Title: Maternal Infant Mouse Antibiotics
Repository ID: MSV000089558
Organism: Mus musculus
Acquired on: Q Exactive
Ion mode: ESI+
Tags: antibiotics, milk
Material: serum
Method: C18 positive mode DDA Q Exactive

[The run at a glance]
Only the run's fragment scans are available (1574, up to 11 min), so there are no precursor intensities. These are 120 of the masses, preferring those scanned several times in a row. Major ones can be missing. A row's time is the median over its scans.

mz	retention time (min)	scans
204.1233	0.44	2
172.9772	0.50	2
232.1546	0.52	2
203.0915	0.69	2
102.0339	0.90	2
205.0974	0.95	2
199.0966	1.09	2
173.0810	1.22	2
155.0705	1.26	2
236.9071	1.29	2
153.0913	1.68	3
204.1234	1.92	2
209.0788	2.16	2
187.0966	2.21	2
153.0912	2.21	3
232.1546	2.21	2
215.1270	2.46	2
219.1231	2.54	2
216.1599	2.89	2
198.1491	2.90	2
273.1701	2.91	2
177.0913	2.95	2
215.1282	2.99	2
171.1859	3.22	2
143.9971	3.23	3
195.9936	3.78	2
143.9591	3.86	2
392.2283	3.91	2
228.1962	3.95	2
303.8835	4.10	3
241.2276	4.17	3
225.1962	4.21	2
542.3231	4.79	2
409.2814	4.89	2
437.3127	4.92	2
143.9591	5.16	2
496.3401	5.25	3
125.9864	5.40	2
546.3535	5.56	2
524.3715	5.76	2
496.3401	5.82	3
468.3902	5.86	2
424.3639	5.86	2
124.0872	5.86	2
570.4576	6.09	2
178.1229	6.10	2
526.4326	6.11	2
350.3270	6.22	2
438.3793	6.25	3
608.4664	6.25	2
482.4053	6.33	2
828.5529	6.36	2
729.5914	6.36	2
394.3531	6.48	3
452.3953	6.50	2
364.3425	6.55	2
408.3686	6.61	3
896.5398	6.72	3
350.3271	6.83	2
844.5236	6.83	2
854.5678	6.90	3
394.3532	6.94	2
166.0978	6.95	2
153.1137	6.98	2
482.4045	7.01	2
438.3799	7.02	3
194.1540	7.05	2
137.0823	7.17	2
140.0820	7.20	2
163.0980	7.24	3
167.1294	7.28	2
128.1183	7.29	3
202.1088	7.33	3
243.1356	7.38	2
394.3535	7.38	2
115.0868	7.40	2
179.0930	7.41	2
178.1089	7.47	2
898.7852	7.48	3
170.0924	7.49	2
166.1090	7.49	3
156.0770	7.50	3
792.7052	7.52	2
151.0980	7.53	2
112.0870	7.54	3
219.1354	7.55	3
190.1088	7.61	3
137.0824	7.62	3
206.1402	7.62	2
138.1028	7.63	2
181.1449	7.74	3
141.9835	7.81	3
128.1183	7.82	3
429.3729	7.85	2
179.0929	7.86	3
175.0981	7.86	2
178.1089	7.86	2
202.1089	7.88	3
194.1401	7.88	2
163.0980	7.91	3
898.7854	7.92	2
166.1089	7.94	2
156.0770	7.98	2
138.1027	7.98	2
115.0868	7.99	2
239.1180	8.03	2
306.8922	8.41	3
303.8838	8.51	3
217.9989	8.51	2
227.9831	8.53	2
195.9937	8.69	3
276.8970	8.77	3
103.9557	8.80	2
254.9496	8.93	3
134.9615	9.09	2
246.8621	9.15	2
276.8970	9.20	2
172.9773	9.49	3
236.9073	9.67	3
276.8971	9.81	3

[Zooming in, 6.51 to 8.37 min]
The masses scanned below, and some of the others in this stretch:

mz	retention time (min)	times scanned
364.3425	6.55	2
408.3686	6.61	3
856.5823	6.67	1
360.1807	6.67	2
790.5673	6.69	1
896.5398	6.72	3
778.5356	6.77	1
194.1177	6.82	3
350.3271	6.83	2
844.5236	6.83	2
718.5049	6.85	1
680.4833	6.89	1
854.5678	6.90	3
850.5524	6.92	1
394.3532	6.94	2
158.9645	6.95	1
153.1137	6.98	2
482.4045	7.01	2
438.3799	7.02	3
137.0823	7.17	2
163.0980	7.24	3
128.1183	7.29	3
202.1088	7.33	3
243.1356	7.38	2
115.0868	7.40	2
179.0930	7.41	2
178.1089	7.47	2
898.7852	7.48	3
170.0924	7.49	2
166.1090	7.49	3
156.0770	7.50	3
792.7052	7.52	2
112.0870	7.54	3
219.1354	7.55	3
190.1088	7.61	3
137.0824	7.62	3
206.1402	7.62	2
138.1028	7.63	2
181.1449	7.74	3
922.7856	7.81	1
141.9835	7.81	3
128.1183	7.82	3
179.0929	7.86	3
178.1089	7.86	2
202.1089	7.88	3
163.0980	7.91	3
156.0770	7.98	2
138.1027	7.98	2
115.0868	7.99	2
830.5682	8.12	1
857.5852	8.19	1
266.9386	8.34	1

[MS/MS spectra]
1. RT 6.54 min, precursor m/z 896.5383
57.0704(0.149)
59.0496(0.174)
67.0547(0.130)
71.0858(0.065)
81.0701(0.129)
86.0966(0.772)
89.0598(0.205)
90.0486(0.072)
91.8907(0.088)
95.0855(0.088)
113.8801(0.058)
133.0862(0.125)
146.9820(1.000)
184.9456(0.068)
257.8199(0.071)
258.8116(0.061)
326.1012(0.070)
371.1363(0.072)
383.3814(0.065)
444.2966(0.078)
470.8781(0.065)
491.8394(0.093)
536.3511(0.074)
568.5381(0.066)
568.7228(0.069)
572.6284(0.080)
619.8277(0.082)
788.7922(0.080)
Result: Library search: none. No confident formula. By mass alone: 89.0598 C4H9O2+, 86.0966 C5H12N+, 67.0547 C5H7+, 59.0496 C3H7O+, 57.0704 C4H9+. Often a marker: 89.0598 (polyethylene glycol unit), 86.0966 (leucine or isoleucine immonium); isomers are possible.

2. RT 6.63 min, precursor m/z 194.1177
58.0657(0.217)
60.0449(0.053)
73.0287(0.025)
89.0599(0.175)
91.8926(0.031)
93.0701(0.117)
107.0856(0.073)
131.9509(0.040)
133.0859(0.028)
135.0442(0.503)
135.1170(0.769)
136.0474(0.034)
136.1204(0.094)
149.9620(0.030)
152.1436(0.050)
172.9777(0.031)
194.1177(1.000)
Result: Best ion formula, uncertain: C11H16NO2+. (p = 0.80)

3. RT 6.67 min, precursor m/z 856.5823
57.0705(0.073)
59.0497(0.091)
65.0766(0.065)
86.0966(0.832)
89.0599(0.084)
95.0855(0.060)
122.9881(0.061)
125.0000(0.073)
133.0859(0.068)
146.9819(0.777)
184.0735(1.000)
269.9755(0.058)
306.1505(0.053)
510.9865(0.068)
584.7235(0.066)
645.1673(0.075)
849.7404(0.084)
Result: Best ion formula, uncertain: C48H84NNaO8P+. (p = 0.52)

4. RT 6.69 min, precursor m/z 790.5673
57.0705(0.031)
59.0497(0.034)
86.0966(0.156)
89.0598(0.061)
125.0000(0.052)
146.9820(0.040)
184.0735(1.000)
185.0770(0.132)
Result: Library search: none. No confident formula. By mass alone: 89.0598 C4H9O2+, 86.0966 C5H12N+.

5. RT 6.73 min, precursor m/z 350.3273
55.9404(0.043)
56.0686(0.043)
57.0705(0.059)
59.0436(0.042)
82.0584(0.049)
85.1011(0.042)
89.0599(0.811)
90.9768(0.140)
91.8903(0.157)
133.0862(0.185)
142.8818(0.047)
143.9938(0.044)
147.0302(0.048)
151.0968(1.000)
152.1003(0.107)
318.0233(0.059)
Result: [M+NH4]+ of C19H40O4; a weak lead is 2-[2-(2-tridecoxyethoxy)ethoxy]ethanol, CCCCCCCCCCCCCOCCOCCOCCO or something close to it. A better scan would help confirm this. (p = 0.52)

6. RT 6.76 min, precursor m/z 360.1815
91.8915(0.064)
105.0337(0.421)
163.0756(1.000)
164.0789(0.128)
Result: Tentatively Di(propylene glycol) dibenzoate, CC(COCC(C)OC(=O)c1ccccc1)OC(=O)c1ccccc1 (C20H22O5, [M+NH4]+). (p = 0.63).
Possible structures for C20H22O5 [M+NH4]+ (probability):
- Di(propylene glycol) dibenzoate, CC(COCC(C)OC(=O)c1ccccc1)OC(=O)c1ccccc1, p=0.63
- 2-(2-benzoyloxypropoxy)propyl benzoate, CC(COC(=O)c1ccccc1)OCC(C)OC(=O)c1ccccc1, p=0.14
- 2-(1-benzoyloxypropan-2-yloxy)propyl benzoate, CC(COC(=O)c1ccccc1)OC(C)COC(=O)c1ccccc1, p=0.06
- 3-(3-benzoyloxypropoxy)propyl benzoate, O=C(OCCCOCCCOC(=O)c1ccccc1)c1ccccc1, p=0.04
- other, p=0.13

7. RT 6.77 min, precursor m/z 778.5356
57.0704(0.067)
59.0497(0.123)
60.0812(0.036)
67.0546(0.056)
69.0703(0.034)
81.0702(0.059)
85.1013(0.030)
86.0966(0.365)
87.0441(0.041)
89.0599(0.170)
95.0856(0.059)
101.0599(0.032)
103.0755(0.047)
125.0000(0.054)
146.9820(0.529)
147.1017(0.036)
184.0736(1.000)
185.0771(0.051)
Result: Best ion formula, uncertain: C42H78NNaO8P+. (p = 0.57)

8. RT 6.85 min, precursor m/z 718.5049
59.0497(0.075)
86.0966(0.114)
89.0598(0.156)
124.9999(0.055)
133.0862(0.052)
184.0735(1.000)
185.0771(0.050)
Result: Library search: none. No confident formula. By mass alone: 133.0862 C6H13O3+, 89.0598 C4H9O2+, 86.0966 C5H12N+, 59.0497 C3H7O+. Often a marker: 89.0598 (polyethylene glycol unit); isomers are possible.

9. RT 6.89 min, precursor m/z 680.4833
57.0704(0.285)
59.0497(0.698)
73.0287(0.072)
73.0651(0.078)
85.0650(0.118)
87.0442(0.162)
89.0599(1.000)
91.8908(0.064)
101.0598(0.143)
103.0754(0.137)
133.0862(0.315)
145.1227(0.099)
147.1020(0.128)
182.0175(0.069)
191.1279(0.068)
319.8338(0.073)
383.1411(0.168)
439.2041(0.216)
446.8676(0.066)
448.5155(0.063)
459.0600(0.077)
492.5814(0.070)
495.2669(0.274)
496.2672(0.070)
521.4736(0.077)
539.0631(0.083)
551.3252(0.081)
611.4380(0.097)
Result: Best ion formula, uncertain: C42H67NO4P+. A better scan would help confirm this.

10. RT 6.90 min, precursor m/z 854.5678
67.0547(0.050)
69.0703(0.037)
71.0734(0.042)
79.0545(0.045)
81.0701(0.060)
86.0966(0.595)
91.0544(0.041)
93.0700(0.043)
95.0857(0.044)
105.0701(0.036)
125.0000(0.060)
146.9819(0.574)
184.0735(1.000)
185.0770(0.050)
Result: Best ion formula, uncertain: C48H82NNaO8P+. This ion alone may not settle the call. (p = 0.85)

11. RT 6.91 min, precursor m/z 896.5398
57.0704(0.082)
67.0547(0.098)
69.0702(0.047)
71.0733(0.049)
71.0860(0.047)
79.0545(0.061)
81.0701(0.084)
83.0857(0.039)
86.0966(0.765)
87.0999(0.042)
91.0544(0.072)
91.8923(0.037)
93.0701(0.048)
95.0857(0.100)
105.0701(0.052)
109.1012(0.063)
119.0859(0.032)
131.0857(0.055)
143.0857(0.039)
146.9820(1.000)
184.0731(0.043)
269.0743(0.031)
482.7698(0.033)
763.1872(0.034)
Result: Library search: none. No confident formula. By mass alone: 95.0857 C7H11+, 86.0966 C5H12N+, 81.0701 C6H9+, 67.0547 C5H7+, 57.0704 C4H9+.

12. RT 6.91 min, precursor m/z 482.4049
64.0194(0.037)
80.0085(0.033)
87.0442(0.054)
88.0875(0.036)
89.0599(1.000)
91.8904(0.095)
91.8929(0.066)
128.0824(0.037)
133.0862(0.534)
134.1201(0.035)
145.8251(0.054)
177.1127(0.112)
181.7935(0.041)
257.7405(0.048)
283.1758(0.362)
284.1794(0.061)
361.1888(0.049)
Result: Ion C25H56NO7+, likely [M+NH4]+ of C25H52O7; structure open. A better scan would help confirm this. (p = 0.87).
Possible structures for C25H52O7 [M+NH4]+ (probability):
- CCCCCCCCCCCCCOCCOCCOCCOCCOCCOCCO, p=0.25
- CCCCCCCCCCCC(C)OCCOCCOCCOCCOCCOCCO (in silico), p=0.05
- other, p=0.70

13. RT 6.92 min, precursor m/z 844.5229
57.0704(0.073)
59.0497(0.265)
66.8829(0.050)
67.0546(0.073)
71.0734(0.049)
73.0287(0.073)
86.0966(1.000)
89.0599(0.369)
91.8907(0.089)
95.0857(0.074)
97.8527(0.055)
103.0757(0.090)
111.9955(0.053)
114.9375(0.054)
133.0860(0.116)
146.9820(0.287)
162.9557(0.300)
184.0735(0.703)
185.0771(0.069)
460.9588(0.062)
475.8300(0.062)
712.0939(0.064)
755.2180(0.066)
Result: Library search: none. No confident formula. By mass alone: 133.0860 C6H13O3+, 103.0757 C5H11O2+, 89.0599 C4H9O2+, 86.0966 C5H12N+, 59.0497 C3H7O+. Often a marker: 89.0599 (polyethylene glycol unit); isomers are possible.

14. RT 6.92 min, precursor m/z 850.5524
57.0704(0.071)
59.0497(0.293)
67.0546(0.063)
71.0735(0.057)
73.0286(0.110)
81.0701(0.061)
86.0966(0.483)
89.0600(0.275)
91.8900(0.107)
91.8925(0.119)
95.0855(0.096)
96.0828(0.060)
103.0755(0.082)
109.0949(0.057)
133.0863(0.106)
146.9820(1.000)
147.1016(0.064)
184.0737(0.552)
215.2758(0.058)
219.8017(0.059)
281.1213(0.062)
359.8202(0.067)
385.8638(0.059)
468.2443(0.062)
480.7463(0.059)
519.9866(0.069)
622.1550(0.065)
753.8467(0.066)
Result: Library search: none. No confident formula. By mass alone: 133.0863 C6H13O3+, 89.0600 C4H9O2+, 86.0966 C5H12N+, 73.0286 C3H5O2+, 59.0497 C3H7O+. Often a marker: 89.0600 (polyethylene glycol unit); isomers are possible.

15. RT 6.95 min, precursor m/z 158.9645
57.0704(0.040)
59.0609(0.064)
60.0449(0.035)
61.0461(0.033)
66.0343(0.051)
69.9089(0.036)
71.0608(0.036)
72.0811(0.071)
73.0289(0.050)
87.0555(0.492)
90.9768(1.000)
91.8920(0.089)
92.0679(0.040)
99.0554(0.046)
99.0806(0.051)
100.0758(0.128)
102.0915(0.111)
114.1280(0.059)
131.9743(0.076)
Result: Likely salt cluster ion. A better scan would help confirm this. (p = 0.78)

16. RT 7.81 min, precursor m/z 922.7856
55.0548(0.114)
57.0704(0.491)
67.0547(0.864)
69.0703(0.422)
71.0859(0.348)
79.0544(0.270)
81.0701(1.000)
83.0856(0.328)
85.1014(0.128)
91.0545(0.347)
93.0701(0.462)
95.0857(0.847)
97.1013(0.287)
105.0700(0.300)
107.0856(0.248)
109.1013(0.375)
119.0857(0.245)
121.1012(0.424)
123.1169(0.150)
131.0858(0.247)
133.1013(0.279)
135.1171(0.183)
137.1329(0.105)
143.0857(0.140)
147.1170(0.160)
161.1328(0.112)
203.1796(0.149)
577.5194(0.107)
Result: Best ion formula, uncertain: C59H104NO6+.

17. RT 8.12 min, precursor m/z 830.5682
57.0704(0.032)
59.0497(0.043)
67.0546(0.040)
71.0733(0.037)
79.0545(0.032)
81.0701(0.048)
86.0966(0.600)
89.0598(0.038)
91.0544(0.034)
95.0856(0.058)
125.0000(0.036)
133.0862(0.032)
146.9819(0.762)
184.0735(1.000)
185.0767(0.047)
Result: The ion is C46H82NNaO8P+. (p = 0.92)

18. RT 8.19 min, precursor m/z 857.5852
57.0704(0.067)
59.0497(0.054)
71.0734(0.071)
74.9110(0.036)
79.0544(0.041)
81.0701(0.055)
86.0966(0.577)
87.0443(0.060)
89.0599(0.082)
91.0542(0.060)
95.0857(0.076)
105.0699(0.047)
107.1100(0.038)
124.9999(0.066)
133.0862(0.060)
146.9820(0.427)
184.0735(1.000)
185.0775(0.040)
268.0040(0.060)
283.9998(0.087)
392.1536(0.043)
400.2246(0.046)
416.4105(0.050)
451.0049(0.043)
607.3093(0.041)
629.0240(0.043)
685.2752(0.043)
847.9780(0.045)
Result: Best ion formula, uncertain: C48H84NNaO8P+. What was isolated is the M+1 isotope of that ion. (p = 0.71)

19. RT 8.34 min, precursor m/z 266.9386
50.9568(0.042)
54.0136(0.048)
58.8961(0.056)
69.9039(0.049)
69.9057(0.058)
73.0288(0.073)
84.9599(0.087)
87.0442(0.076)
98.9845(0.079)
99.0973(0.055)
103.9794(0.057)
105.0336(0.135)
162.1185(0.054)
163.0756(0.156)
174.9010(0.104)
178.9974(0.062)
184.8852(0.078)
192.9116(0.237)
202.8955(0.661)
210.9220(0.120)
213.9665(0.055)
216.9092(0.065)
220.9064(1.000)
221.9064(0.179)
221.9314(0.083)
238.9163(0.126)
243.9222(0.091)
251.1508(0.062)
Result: Likely inorganic or metal-containing ion. (p = 0.80)

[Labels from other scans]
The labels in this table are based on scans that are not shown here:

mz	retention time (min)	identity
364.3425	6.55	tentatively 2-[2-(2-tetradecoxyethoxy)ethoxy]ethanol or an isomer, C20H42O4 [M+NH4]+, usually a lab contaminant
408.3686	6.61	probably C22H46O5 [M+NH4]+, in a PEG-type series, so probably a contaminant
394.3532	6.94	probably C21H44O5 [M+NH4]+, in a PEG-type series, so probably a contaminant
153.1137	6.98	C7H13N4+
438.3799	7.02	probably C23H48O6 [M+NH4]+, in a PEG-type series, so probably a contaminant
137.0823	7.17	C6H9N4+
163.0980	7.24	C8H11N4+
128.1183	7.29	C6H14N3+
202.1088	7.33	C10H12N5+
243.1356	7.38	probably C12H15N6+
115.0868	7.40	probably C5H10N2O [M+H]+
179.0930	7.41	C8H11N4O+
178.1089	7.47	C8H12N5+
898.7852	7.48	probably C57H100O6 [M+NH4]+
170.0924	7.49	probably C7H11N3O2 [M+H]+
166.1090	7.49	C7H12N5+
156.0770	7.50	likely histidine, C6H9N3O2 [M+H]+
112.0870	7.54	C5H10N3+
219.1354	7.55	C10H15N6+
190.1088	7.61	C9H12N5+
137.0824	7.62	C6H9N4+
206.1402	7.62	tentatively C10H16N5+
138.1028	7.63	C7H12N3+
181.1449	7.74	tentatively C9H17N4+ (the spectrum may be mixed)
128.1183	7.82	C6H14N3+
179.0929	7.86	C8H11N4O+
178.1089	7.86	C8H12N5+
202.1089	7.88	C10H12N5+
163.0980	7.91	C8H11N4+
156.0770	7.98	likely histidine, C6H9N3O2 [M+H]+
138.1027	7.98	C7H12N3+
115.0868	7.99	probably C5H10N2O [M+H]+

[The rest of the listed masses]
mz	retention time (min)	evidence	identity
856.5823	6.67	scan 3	tentatively C48H84NNaO8P+
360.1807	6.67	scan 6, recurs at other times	tentatively Di(propylene glycol) dibenzoate, C20H22O5 [M+NH4]+, usually a lab contaminant (perhaps background, or a peak's tail)
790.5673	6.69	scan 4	unlabelled
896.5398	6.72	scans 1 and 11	unlabelled
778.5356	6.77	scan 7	tentatively C42H78NNaO8P+
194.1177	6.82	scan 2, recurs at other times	tentatively C11H16NO2+ (perhaps background, or a peak's tail)
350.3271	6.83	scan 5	tentatively 2-[2-(2-tridecoxyethoxy)ethoxy]ethanol or an isomer, C19H40O4 [M+NH4]+, usually a lab contaminant
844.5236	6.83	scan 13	unlabelled
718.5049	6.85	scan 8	unlabelled
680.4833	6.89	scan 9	tentatively C42H67NO4P+
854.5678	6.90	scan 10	tentatively C48H82NNaO8P+
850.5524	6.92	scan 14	unlabelled
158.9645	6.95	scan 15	probably a salt cluster ion
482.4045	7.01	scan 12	probably C25H52O7 [M+NH4]+, in a PEG-type series, so probably a contaminant
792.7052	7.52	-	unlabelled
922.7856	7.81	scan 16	tentatively C59H104NO6+
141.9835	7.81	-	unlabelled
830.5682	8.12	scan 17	C46H82NNaO8P+
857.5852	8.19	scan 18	perhaps an isotope peak of C48H84NNaO8P+
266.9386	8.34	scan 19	probably an inorganic or metal-containing ion